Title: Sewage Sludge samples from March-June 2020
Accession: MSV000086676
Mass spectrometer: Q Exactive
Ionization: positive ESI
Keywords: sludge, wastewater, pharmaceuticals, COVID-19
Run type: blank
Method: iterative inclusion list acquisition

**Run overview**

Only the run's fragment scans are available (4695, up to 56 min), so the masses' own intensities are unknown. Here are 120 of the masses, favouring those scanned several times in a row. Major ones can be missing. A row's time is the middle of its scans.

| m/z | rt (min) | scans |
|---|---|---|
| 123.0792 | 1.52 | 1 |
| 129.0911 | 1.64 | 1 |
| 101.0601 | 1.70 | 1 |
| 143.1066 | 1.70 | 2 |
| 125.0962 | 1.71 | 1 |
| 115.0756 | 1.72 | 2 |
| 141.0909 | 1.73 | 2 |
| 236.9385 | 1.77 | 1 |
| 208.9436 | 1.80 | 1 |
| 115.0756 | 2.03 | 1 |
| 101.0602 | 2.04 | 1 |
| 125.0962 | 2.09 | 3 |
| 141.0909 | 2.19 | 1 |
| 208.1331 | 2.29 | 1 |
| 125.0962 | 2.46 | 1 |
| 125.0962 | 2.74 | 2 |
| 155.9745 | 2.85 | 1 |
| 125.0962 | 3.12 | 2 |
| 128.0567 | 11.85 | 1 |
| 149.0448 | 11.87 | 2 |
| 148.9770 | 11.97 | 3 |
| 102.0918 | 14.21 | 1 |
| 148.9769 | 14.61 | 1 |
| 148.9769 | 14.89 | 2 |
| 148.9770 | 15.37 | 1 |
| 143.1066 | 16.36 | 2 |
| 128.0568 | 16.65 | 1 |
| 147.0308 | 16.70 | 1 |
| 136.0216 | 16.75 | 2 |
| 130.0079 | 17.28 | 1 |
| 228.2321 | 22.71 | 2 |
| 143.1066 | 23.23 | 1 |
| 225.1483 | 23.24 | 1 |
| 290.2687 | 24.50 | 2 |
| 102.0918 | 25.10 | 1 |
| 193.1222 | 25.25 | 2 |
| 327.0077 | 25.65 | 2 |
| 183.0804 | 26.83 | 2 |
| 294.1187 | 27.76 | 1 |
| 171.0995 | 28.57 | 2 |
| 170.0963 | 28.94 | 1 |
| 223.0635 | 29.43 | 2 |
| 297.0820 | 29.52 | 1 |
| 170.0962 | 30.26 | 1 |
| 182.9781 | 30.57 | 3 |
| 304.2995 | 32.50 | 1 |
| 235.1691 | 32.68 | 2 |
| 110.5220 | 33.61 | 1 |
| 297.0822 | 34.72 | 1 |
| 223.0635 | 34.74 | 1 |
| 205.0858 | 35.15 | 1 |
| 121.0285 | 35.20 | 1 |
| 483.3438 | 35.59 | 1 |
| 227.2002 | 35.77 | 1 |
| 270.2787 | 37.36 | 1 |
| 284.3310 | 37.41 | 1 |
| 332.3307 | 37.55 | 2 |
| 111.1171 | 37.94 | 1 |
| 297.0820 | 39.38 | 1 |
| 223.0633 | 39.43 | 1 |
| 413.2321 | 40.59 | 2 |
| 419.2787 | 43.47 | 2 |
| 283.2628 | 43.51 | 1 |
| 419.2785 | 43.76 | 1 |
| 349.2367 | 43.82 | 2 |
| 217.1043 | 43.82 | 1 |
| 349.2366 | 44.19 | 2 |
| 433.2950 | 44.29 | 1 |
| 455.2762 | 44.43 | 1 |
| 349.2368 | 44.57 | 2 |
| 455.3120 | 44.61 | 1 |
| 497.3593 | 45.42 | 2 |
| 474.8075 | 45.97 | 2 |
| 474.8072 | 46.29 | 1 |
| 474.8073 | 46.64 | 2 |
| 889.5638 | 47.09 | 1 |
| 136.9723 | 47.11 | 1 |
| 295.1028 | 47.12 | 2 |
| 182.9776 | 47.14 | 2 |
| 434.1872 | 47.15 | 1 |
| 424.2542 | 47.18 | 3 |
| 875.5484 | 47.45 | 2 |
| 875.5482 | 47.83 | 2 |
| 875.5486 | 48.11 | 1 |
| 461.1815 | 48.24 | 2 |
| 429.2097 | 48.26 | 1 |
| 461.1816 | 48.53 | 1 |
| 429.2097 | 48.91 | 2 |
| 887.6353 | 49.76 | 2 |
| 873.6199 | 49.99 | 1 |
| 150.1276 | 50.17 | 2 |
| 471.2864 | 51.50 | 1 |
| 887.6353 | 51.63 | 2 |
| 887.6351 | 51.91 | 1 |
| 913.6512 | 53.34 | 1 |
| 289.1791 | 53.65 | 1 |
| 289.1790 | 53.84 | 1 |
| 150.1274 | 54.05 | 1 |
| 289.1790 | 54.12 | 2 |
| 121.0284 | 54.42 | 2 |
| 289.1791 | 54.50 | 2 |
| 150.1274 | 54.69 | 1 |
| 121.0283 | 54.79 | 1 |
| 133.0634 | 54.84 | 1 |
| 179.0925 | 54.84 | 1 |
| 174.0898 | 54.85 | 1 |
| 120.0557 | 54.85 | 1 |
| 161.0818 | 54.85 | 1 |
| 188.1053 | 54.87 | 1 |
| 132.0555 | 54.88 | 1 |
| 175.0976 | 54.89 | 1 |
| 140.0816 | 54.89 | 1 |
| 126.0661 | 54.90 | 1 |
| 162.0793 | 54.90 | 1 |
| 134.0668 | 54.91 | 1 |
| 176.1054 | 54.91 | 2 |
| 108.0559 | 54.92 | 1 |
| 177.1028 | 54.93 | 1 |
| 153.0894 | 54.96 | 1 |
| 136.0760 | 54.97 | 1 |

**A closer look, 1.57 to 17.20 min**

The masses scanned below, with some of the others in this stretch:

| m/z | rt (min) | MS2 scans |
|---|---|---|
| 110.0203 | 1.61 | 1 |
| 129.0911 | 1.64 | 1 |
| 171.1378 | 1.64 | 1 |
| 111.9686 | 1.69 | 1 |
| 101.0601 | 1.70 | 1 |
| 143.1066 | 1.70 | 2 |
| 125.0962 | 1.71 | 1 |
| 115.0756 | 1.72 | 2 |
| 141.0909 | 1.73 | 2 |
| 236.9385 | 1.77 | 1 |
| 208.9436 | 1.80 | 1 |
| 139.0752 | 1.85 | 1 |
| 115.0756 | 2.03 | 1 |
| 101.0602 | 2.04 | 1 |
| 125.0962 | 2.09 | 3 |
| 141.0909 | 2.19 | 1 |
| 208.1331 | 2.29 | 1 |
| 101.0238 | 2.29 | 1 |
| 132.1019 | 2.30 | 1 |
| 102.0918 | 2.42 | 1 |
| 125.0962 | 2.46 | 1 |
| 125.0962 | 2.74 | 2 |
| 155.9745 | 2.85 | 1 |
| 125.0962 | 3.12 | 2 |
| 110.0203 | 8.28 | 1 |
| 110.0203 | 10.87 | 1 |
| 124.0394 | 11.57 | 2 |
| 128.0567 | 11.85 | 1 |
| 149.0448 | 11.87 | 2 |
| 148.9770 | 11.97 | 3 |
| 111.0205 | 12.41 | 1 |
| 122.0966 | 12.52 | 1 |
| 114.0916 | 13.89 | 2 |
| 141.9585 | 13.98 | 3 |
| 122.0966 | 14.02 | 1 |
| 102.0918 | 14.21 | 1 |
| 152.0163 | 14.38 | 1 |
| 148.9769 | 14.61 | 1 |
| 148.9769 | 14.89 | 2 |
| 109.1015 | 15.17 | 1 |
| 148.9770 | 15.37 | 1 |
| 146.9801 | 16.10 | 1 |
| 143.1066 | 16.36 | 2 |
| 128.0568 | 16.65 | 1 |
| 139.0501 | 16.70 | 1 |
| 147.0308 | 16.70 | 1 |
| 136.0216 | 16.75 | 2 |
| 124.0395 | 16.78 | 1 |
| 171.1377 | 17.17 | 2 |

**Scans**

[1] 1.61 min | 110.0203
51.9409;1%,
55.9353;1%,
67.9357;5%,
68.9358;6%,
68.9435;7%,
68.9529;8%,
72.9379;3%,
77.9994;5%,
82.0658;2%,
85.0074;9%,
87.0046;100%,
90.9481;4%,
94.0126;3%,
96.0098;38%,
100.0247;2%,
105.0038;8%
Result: Likely inorganic or metal-containing ion. Confidence 0.92.

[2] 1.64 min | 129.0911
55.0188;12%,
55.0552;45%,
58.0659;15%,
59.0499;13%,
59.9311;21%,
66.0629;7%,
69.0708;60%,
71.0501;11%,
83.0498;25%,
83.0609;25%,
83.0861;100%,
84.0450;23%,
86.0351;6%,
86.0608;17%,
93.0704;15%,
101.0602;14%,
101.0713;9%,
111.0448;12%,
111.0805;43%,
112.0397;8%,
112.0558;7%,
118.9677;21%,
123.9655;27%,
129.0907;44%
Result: C7H13O2+; most likely C7H12O2 as [M+H]+. No structure assigned. Confidence 0.87.
Annotated peaks: 55.0188 C3H3O+ | 55.0552 C4H7+ | 59.0499 C3H7O+ | 69.0708 C5H9+ | 71.0501 C4H7O+ | 83.0498 C5H7O+ | 83.0861 C6H11+ | 93.0704 C7H9+ | 101.0602 C5H9O2+ | 111.0805 C7H11O+ | 129.0907 C7H13O2+ (precursor)
Possible structures for C7H12O2 [M+H]+ (probability): 34% 5-propyloxolan-2-one, CCCC1CCC(=O)O1 | 14% CC1CCC(=O)OC1C | 5% alpha-Emgbl, CCC1(C)CCOC1=O | 47% other

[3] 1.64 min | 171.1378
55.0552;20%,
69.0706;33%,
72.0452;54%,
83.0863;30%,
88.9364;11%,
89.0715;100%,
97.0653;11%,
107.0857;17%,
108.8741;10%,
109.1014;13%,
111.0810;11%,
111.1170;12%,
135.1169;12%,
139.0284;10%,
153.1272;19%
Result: C10H19O2+; most likely C10H18O2 as [M+H]+. No structure assigned. Confidence 0.97.
Annotated peaks: 55.0552 C4H7+ | 69.0706 C5H9+ | 83.0863 C6H11+ | 97.0653 C6H9O+ | 107.0857 C8H11+ | 109.1014 C8H13+ | 111.0810 C7H11O+ | 111.1170 C8H15+ | 135.1169 C10H15+ | 153.1272 C10H17O+
Possible structures for C10H18O2 [M+H]+ (probability): 24% 3-hexenyl butyrate, CCC=CCCOC(=O)CCC | 10% delta-Decalactone, CCCCCC1CCCC(=O)O1 | 6% Citronellic acid, CC(C)=CCCC(C)CC(=O)O | 4% 3Z-Hexenyl isobutyrate, CCC=CCCOC(=O)C(C)C | 56% other

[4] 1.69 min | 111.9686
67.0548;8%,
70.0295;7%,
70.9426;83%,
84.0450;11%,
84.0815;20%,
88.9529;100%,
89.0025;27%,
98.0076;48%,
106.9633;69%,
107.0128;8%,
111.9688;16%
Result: Likely inorganic or metal-containing ion. Confidence 0.80.

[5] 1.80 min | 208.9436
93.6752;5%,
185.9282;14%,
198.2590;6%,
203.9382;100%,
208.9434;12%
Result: Likely inorganic or metal-containing ion. This scan alone may not settle the call. Confidence 0.78.

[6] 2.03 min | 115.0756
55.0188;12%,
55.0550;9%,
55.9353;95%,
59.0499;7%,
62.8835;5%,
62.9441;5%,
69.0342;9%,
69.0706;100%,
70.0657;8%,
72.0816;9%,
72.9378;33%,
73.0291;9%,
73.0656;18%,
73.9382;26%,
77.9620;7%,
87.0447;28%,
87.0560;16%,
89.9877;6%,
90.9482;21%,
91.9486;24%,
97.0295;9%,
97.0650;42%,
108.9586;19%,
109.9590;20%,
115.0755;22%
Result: C6H11O2+; most likely C6H10O2 as [M+H]+. No structure assigned.

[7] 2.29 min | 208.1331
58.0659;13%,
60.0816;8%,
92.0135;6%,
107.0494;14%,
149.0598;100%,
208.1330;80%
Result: The ion is C12H18NO2+. Confidence 0.99.
Annotated peaks: 58.0659 C3H8N+ | 60.0816 C3H10N+ | 107.0494 C7H7O+ | 149.0598 C9H9O2+ | 208.1330 C12H18NO2+ (precursor)

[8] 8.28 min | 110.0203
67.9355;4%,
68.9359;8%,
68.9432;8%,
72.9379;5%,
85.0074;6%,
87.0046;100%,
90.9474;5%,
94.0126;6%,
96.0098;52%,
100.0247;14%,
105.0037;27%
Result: Likely inorganic or metal-containing ion. Confidence 0.92.

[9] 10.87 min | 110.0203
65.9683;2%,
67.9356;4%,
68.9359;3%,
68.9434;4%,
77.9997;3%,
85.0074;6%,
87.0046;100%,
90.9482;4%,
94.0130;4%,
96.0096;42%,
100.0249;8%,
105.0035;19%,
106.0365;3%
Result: Likely inorganic or metal-containing ion. Confidence 0.92.

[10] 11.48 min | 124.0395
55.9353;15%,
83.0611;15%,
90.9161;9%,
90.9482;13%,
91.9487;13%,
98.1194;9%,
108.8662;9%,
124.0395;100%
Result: Ion formula probably C6H6NO2+. Possibly formed in the source.

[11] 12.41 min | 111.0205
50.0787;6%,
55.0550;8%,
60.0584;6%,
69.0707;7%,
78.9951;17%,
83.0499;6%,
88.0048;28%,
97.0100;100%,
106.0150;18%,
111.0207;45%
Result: Losses from the precursor: CH4O to 78.9951.

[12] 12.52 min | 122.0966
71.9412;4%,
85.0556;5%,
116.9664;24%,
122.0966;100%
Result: Ion formula probably C8H12N+. This scan alone may not settle the call.

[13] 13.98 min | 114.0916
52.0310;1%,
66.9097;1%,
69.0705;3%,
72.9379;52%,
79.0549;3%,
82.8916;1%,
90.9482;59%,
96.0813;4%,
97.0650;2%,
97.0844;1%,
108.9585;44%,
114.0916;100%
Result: Ion formula probably C6H12NO+. Some main peaks are unassigned, so the spectrum may be mixed.

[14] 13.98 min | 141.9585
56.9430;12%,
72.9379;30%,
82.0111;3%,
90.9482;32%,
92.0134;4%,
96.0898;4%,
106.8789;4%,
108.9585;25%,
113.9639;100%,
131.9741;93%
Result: Likely inorganic or metal-containing ion. Confidence 0.80.

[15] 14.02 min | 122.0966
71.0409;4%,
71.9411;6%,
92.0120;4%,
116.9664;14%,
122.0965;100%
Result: Ion formula probably C8H12N+. This scan alone may not settle the call.

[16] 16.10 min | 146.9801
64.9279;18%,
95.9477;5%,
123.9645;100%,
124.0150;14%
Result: Likely inorganic or metal-containing ion. Confidence 0.65.

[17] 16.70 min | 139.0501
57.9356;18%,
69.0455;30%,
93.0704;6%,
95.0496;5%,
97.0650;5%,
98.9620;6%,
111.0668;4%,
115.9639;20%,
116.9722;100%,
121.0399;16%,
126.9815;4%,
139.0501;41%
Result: C6H7N2O2+; most likely C6H6N2O2 as [M+H]+. No structure assigned. Some main peaks are unassigned, so the spectrum may be mixed.

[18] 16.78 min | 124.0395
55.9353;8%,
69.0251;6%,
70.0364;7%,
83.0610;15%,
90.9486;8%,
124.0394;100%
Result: Ion formula probably C6H6NO2+. This scan alone may not settle the call.

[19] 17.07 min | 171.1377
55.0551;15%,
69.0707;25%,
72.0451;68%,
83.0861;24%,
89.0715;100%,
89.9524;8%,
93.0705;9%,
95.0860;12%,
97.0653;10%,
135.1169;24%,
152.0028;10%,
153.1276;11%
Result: C10H19O2+; most likely C10H18O2 as [M+H]+. No structure assigned.

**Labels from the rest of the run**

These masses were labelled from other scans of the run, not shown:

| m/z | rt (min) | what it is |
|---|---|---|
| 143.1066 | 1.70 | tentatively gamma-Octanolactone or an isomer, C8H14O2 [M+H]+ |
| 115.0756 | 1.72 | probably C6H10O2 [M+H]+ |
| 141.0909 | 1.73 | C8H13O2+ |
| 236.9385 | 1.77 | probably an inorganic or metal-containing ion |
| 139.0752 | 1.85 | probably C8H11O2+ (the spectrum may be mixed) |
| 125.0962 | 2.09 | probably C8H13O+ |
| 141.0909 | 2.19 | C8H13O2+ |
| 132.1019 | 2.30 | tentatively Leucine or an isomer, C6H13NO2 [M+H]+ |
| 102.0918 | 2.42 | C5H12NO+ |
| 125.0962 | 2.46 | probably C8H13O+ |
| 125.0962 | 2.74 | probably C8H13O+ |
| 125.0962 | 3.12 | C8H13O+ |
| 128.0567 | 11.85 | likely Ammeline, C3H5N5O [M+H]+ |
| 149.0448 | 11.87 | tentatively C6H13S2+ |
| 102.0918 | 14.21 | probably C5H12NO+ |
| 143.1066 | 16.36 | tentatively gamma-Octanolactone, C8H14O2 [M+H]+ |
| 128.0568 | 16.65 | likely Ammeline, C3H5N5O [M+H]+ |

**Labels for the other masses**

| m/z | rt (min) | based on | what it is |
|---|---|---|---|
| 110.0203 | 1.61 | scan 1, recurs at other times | probably an inorganic or metal-containing ion (perhaps background, or a peak's tail) |
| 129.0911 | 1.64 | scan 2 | probably C7H12O2 [M+H]+ |
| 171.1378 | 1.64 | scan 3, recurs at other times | probably C10H18O2 [M+H]+ (perhaps background, or a peak's tail) |
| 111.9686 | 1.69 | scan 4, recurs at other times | probably an inorganic or metal-containing ion (perhaps background, or a peak's tail) |
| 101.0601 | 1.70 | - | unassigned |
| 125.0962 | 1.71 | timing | probably [M+H-H2O]+ of the molecule that gives 143.1066 (tentatively gamma-Octanolactone or an isomer) |
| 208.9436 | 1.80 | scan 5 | probably an inorganic or metal-containing ion |
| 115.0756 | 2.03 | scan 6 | probably C6H10O2 [M+H]+ |
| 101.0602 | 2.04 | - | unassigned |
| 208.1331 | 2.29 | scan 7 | C12H18NO2+ |
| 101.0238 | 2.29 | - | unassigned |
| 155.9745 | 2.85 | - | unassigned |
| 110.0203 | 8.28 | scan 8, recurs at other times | probably an inorganic or metal-containing ion (perhaps background, or a peak's tail) |
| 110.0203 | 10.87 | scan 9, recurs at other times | probably an inorganic or metal-containing ion (perhaps background, or a peak's tail) |
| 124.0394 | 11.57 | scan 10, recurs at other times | tentatively C6H6NO2+ (perhaps background, or a peak's tail) |
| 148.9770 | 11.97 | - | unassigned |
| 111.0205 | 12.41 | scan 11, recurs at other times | unassigned (perhaps background, or a peak's tail) |
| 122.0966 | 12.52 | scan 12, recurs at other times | tentatively C8H12N+ (perhaps background, or a peak's tail) |
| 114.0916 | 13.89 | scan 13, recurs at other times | tentatively C6H12NO+ (the spectrum may be mixed) (perhaps background, or a peak's tail) |
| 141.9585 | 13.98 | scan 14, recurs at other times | probably an inorganic or metal-containing ion (perhaps background, or a peak's tail) |
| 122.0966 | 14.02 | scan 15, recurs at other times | tentatively C8H12N+ (perhaps background, or a peak's tail) |
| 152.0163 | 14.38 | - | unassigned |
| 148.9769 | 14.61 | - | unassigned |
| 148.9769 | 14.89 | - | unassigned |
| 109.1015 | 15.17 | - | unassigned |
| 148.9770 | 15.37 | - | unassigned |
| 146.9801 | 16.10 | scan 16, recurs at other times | probably an inorganic or metal-containing ion (perhaps background, or a peak's tail) |
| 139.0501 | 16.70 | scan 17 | probably C6H6N2O2 [M+H]+ (the spectrum may be mixed) |
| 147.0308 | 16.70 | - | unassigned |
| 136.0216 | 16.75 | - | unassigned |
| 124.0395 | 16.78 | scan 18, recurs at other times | tentatively C6H6NO2+ (perhaps background, or a peak's tail) |
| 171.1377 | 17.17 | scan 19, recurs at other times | probably C10H18O2 [M+H]+ (perhaps background, or a peak's tail) |

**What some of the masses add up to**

- At 1.70 min, 2 masses probably come from one molecule, tentatively gamma-Octanolactone or an isomer (C8H14O2): 143.1066 [M+H]+ and 125.0962 [M+H-H2O]+.